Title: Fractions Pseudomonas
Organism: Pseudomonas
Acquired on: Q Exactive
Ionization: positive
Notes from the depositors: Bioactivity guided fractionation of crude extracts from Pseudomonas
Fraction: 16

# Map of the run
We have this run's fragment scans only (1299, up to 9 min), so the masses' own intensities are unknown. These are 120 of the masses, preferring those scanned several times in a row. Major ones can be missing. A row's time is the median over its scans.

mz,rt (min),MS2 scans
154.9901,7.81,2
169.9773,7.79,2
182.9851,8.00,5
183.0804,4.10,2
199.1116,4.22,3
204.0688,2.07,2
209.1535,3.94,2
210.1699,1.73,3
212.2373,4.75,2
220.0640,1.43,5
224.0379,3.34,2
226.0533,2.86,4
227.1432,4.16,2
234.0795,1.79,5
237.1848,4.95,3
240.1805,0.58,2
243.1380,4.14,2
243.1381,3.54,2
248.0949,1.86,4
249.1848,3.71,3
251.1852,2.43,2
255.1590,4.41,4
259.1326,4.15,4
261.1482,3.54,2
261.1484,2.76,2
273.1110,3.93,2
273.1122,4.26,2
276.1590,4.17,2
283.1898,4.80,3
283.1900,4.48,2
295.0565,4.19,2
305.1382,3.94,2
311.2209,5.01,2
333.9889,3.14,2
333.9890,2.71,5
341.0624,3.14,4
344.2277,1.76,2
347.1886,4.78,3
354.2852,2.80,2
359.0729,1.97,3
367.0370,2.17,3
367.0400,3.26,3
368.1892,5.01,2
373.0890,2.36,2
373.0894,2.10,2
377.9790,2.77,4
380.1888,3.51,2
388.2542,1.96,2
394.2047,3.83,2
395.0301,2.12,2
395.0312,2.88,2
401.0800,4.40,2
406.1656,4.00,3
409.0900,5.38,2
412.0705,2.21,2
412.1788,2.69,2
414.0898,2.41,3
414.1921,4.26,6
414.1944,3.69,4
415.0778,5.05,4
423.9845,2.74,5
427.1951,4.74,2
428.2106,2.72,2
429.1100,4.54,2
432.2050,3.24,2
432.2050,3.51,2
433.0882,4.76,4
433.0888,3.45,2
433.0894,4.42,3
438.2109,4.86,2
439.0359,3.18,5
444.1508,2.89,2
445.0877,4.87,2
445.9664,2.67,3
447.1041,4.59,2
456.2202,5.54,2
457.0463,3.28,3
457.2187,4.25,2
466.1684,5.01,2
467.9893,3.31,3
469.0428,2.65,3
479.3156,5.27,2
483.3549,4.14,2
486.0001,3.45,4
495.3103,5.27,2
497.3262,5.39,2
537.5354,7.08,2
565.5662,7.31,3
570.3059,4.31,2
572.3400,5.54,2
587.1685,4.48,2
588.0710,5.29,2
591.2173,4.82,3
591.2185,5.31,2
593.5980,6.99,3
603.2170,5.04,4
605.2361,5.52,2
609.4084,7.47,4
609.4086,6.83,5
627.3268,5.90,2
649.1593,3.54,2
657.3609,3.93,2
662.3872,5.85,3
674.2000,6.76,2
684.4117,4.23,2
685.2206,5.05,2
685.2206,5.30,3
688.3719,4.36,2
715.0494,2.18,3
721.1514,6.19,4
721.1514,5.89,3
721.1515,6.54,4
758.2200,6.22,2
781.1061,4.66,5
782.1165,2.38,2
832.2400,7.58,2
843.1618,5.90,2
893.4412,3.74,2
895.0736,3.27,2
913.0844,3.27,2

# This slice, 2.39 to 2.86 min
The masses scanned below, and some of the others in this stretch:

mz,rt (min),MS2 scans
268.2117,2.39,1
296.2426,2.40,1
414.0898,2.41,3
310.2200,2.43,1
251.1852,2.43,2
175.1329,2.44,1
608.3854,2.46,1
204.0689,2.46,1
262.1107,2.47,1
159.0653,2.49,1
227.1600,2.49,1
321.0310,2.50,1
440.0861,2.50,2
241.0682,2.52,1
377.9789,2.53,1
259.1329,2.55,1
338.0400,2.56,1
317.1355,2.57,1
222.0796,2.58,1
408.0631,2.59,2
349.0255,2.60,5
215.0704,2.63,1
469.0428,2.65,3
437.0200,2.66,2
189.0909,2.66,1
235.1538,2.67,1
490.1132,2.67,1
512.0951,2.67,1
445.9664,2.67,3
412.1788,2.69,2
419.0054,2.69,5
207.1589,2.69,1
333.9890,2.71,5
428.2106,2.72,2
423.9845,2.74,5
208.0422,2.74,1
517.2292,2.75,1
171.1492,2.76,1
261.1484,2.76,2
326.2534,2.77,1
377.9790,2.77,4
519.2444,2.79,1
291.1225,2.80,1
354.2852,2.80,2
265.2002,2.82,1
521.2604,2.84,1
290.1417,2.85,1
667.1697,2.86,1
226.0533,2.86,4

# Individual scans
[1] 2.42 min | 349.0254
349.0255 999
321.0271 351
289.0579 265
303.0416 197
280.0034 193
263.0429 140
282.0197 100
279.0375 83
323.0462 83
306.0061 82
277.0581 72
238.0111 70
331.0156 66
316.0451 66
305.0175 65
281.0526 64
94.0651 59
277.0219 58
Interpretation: Mass differences fit H2O to 331.0156. Low-mass fragments fit 94.0651 C6H8N+.

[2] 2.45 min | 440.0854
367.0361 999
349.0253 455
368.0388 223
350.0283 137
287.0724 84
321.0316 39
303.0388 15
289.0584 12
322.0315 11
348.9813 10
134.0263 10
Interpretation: Ranked ion formulas (unconfirmed): C22H15N3NaO6+, score 0.11.

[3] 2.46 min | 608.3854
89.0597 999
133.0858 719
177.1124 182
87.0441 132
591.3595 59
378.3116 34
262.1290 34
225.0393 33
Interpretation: Tentative: HO-PEG13-OH (C26H54O14, [M+NH4]+), OCCOCCOCCOCCOCCOCCOCCOCCOCCOCCOCCOCCOCCO, or a close isomer.
Annotated peaks: 177.1124 C8H17O4+ | 133.0858 C6H13O3+ | 89.0597 C4H9O2+ | 87.0441 C4H7O2+

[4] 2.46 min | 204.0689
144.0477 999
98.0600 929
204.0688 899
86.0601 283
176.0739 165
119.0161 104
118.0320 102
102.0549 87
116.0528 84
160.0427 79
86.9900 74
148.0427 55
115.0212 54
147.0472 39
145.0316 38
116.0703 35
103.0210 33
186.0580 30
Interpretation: Composition C8H14NO3S+; not identified further.
Annotated peaks: 204.0688 C8H14NO3S+ precursor | 176.0739 C7H14NO2S+ (loss of CO) | 160.0427 C6H10NO2S+ (loss of C2H4O) | 148.0427 C5H10NO2S+ (loss of C3H4O) | 144.0477 C6H10NOS+ (loss of C2H4O2) | 119.0161 C4H7O2S+ (loss of C4H7NO) | 118.0320 C4H8NOS+ (loss of C4H6O2) | 116.0528 C5H10NS+ (loss of C3H4O3) | 115.0212 C5H7OS+ (loss of C3H7NO2) | 102.0549 C4H8NO2+ | 98.0600 C5H8NO+ | 86.9900 C3H3OS+ | 86.0601 C4H8NO+

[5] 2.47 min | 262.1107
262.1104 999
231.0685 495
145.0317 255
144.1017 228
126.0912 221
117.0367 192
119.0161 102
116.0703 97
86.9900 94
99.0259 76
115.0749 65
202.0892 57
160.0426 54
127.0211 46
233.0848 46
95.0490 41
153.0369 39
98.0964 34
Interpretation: Ion C11H20NO4S+, likely [M+H]+ of C11H19NO4S; structure open.
Annotated peaks: 262.1104 C11H20NO4S+ precursor | 233.0848 C10H17O4S+ (loss of CH3N) | 231.0685 C10H15O4S+ (loss of CH5N) | 202.0892 C9H16NO2S+ (loss of C2H4O2) | 160.0426 C6H10NO2S+ | 153.0369 C8H9OS+ | 145.0317 C6H9O2S+ | 144.1017 C7H14NO2+ | 127.0211 C6H7OS+ | 126.0912 C7H12NO+ | 119.0161 C4H7O2S+ | 117.0367 C5H9OS+ | 116.0703 C5H10NO2+ | 115.0749 C6H11O2+ | 99.0259 C5H7S+ | 98.0964 C6H12N+ | 95.0490 C6H7O+ | 86.9900 C3H3OS+

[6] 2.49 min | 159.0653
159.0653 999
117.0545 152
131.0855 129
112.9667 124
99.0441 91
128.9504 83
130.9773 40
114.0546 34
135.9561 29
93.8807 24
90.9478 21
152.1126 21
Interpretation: Ion C7H11O4+, likely [M+H]+ of C7H10O4; structure open.

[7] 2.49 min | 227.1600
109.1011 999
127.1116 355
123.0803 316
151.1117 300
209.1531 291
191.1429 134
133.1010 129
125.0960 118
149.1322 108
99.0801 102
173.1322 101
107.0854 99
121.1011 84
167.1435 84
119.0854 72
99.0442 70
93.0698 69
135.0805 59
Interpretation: No annotation.

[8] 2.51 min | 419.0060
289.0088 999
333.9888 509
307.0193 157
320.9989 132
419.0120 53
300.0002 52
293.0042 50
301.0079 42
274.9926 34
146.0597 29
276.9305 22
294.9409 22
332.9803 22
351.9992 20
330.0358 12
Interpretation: Reads as iron adduct ion (FeC17H15O9+).

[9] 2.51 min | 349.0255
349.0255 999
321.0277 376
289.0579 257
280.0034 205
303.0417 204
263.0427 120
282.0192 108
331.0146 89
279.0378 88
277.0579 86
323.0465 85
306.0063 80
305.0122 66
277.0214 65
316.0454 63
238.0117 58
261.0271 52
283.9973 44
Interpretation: Mass differences fit H2O to 331.0146.

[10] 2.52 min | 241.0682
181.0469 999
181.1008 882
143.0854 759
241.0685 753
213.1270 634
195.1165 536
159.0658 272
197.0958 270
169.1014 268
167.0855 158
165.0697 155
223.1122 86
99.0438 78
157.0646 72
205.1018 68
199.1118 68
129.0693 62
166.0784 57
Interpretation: [M+Na]+ of C9H14O6; a weak lead is triacetin, CC(=O)OCC(COC(C)=O)OC(C)=O or something close to it. Some main peaks are unassigned, so the spectrum may be mixed.

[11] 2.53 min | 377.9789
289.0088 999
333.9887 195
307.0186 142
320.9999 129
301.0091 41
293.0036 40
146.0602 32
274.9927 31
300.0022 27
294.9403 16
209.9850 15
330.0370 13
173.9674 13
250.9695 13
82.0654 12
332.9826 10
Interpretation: Ranked ion formulas (unconfirmed): C10H9N3O9PS+, score 0.11. Mass differences fit CO2 to 333.9887.

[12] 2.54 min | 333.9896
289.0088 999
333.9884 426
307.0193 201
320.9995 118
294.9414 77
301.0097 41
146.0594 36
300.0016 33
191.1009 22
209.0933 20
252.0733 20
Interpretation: Ranked ion formulas (unconfirmed): C15H13BrNOS+, score 0.31.

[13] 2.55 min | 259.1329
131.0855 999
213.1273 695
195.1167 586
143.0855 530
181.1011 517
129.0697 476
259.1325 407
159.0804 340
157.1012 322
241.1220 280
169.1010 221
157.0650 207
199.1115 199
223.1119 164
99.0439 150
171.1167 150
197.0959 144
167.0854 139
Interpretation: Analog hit: 10,12-dihydroxy-9-methyl-4,13-dimethylene-6-oxatricyclo[7.4.0.0<3,7>]tridecan- 5-one | C=C1C(=O)OC2CC3(C)C(O)CC(O)C(=C)C3CC12 | [M+H-H2O]+ | delta +12.0000 | +C. 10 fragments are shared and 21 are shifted. That gives C16H19O3+. The formula is firmer than the structure.
Annotated peaks: 259.1325 C16H19O3+ precursor | 241.1220 C16H17O2+ (loss of H2O) | 223.1119 C16H15O+ (loss of 2 H2O) | 213.1273 C15H17O+ (loss of CH2O2) | 199.1115 C14H15O+ (loss of C2H4O2) | 197.0959 C14H13O+ (loss of C2H6O2) | 195.1167 C15H15+ (loss of CH2O2 + H2O) | 181.1011 C14H13+ (loss of C2H6O3) | 171.1167 C13H15+ (loss of C3H4O3) | 169.1010 C13H13+ (loss of C3H6O3) | 167.0854 C13H11+ (loss of C3H8O3) | 159.0804 C11H11O+ | 157.1012 C12H13+ | 157.0650 C11H9O+ | 143.0855 C11H11+ | 131.0855 C10H11+ | 129.0697 C10H9+

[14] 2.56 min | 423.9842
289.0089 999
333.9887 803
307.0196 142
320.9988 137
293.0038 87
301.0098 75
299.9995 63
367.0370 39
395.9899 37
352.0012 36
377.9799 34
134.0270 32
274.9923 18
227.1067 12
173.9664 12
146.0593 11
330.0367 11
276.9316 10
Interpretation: Ranked ion formulas (unconfirmed): C17H15BrNO5S+, score 0.35.

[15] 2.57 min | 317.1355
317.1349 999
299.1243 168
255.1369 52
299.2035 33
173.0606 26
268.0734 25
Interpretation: Ion C16H22NaO5+, likely [M+Na]+ of C16H22O5; structure open.
Annotated peaks: 317.1349 C16H22NaO5+ precursor | 299.1243 C16H20NaO4+ (loss of H2O)

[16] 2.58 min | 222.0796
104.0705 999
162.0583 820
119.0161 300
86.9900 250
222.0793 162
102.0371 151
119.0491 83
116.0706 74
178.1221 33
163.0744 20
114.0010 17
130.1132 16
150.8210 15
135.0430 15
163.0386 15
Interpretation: Ion C8H16NO4S+, likely [M+H]+ of C8H15NO4S; structure open.
Annotated peaks: 222.0793 C8H16NO4S+ precursor | 162.0583 C6H12NO2S+ (loss of C2H4O2) | 119.0491 C8H7O+ | 119.0161 C4H7O2S+ | 116.0706 C5H10NO2+ | 104.0705 C4H10NO2+ | 102.0371 C4H8NS+ | 86.9900 C3H3OS+

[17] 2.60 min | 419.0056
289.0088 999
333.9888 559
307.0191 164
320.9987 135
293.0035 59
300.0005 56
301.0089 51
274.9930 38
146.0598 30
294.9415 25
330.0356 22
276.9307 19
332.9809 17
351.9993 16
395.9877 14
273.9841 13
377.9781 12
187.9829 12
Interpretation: Reads as iron adduct ion (FeC17H15O9+).

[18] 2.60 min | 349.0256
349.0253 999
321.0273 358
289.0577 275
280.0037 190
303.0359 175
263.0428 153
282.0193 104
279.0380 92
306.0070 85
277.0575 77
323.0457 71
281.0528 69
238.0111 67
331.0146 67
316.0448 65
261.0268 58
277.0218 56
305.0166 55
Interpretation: Mass differences fit H2O to 331.0146.

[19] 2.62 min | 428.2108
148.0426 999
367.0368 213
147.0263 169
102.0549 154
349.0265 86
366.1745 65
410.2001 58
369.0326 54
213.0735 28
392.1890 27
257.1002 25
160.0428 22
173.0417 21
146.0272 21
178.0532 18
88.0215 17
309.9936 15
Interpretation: Ranked ion formulas (unconfirmed): C21H34NO6S+, score 0.19. Low-mass fragments fit 102.0549 C4H8NO2+.

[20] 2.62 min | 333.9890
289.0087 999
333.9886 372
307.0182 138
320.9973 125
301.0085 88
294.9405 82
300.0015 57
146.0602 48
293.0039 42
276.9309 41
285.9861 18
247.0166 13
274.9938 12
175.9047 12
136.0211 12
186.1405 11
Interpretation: Ranked ion formulas (unconfirmed): C15H13BrNOS+, score 0.19.

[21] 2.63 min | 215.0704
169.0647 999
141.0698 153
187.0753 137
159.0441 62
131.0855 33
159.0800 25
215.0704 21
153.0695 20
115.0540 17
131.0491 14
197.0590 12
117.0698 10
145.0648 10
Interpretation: Composition C13H11O3+; not identified further.
Annotated peaks: 215.0704 C13H11O3+ precursor | 187.0753 C12H11O2+ (loss of CO) | 169.0647 C12H9O+ (loss of CH2O2) | 159.0441 C10H7O2+ (loss of C3H4O) | 141.0698 C11H9+ (loss of C2H2O3)

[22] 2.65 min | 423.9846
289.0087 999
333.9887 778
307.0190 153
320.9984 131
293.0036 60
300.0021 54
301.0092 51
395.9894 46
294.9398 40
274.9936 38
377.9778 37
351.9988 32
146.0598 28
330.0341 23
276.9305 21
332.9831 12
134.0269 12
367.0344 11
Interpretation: Ranked ion formulas (unconfirmed): C17H15BrNO5S+, score 0.13.

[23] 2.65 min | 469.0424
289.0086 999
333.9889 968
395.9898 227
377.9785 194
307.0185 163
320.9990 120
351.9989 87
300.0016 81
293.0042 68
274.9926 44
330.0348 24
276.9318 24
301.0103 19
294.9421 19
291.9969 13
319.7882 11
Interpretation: Ranked ion formulas (unconfirmed): C18H14N4NaO8S+, score 0.11. Mass differences fit C3H9NO2 to 377.9785.

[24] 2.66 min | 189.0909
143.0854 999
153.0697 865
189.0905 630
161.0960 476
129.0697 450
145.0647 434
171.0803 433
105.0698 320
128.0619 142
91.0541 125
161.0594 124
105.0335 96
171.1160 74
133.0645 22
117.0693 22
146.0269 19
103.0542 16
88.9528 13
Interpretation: Composition C12H13O2+; not identified further.
Annotated peaks: 189.0905 C12H13O2+ precursor | 171.0803 C12H11O+ (loss of H2O) | 161.0960 C11H13O+ (loss of CO) | 161.0594 C10H9O2+ (loss of C2H4) | 153.0697 C12H9+ (loss of 2 H2O) | 145.0647 C10H9O+ (loss of C2H4O) | 143.0854 C11H11+ (loss of CH2O2) | 129.0697 C10H9+ (loss of C2H4O2) | 128.0619 C10H8+• | 105.0698 C8H9+ (loss of C4H4O2) | 105.0335 C7H5O+ (loss of C5H8O) | 91.0541 C7H7+ (loss of C5H6O2)

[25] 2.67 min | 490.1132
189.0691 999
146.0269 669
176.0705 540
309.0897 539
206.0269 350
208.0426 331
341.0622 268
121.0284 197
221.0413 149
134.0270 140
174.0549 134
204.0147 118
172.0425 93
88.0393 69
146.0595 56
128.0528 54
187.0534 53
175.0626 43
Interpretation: Ranked ion formulas (unconfirmed): C18H24N3O11S+, score 0.08. Low-mass fragments fit 146.0595 C9H8NO+, 88.0393 C3H6NO2+.

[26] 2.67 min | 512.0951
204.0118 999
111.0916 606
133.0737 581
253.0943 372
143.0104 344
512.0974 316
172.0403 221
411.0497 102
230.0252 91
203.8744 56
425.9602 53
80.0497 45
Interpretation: Ranked ion formulas (unconfirmed): C15H24N5O11P2+, score 0.08. Low-mass fragments fit 111.0916 C6H11N2+.

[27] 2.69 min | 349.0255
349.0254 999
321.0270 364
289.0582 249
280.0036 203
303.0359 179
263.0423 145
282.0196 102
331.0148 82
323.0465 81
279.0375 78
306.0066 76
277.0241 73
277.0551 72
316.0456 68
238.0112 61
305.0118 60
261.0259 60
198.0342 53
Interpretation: Mass differences fit H2O to 331.0148.

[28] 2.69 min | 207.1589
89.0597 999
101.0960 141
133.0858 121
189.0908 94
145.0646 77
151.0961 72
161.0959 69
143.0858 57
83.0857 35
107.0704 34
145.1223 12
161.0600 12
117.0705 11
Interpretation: Best structure, with high confidence: Triethylene glycol monobutyl ether, CCCCOCCOCCOCCO (C10H22O4, [M+H]+).
Chance of each structure for C10H22O4 [M+H]+: 0.96 Triethylene glycol monobutyl ether, CCCCOCCOCCOCCO | 0.04 other
Annotated peaks: 151.0961 C6H15O4+ (*OCCOCCOCCO) | 133.0858 C6H13O3+ (*CCOCCOCCO) | 101.0960 C6H13O+ (*CCOCCCC) | 89.0597 C4H9O2+ (*CCOCCO)

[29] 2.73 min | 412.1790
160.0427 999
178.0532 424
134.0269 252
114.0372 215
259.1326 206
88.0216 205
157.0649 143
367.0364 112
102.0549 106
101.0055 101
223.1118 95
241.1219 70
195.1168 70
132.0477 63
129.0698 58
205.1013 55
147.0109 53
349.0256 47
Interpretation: Best ion formula, uncertain: C20H30NO6S+. This ion alone may not settle the call.
Annotated peaks: 259.1326 C16H19O3+ | 241.1219 C16H17O2+ | 223.1118 C16H15O+ | 205.1013 C16H13+ | 195.1168 C15H15+ | 178.0532 C6H12NO3S+ | 160.0427 C6H10NO2S+ | 157.0649 C11H9O+ | 147.0109 C5H7O3S+ | 134.0269 C4H8NO2S+ | 132.0477 C5H10NOS+ | 129.0698 C10H9+ | 114.0372 C5H8NS+ | 102.0549 C4H8NO2+ | 101.0055 C4H5OS+ | 88.0216 C3H6NS+

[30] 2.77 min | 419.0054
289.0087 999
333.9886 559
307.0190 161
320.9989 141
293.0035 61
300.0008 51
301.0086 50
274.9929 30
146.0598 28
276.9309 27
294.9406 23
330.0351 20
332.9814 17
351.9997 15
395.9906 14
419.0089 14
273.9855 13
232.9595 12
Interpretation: Reads as iron adduct ion (FeC17H15O9+).

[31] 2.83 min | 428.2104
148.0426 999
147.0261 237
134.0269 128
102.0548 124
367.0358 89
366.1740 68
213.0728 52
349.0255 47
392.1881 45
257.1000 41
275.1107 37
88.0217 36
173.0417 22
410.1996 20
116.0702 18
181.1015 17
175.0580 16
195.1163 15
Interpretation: Ranked ion formulas (unconfirmed): C21H34NO6S+, score 0.87. If right, neutral C21H33NO6S, [M+H]+. Under C21H34NO6S+: peaks explained: 392.1881 C21H30NO4S+, 366.1740 C19H28NO4S+, 213.0728 C14H13S+, 148.0426 C5H10NO2S+, 147.0261 C9H7S+, 134.0269 C4H8NO2S+, 102.0548 C4H8NO2+.

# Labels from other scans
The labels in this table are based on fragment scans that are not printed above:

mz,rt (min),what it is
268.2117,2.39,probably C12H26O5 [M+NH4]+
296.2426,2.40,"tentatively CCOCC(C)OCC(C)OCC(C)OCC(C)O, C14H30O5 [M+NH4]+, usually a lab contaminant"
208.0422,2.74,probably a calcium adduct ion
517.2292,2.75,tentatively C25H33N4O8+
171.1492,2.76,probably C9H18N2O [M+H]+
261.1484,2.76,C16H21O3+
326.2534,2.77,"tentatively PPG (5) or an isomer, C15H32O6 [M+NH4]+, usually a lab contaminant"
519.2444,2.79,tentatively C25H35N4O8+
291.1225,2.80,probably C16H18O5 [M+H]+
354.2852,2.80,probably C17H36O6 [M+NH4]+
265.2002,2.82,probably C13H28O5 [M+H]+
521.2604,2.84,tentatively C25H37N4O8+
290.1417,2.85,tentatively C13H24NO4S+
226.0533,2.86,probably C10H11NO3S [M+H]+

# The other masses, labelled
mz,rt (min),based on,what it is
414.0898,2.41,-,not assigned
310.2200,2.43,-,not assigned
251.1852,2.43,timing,probably [M+H]+ of the molecule that gives 268.2117 (C12H26O5)
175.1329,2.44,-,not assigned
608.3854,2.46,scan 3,"tentatively HO-PEG13-OH or an isomer, C26H54O14 [M+NH4]+, usually a lab contaminant"
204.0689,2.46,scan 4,C8H14NO3S+
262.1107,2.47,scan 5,probably C11H19NO4S [M+H]+
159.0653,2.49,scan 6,probably C7H10O4 [M+H]+
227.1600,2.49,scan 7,not assigned
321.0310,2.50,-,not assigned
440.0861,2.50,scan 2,not assigned
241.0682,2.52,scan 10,"tentatively triacetin or an isomer, C9H14O6 [M+Na]+ (the spectrum may be mixed)"
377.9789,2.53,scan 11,not assigned
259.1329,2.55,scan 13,C16H19O3+
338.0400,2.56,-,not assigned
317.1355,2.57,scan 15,probably C16H22O5 [M+Na]+
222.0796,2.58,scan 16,probably C8H15NO4S [M+H]+
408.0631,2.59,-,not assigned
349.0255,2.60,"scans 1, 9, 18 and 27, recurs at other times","not assigned (perhaps background, or a peak's tail)"
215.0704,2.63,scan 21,C13H11O3+
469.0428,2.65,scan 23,not assigned
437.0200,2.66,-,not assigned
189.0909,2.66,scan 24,C12H13O2+
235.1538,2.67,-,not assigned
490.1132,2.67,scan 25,not assigned
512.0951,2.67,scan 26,not assigned
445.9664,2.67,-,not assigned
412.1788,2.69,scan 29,tentatively C20H30NO6S+
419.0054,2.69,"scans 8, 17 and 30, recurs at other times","probably an iron adduct ion (perhaps background, or a peak's tail)"
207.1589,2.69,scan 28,"Triethylene glycol monobutyl ether, C10H22O4 [M+H]+, usually a lab contaminant"
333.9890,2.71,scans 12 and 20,not assigned
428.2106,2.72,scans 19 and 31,not assigned
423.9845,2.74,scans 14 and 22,not assigned
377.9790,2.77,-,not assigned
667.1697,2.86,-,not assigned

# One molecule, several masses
- At 2.39 min, 2 masses probably come from one molecule, C12H26O5: 268.2117 [M+NH4]+ and 251.1852 [M+H]+.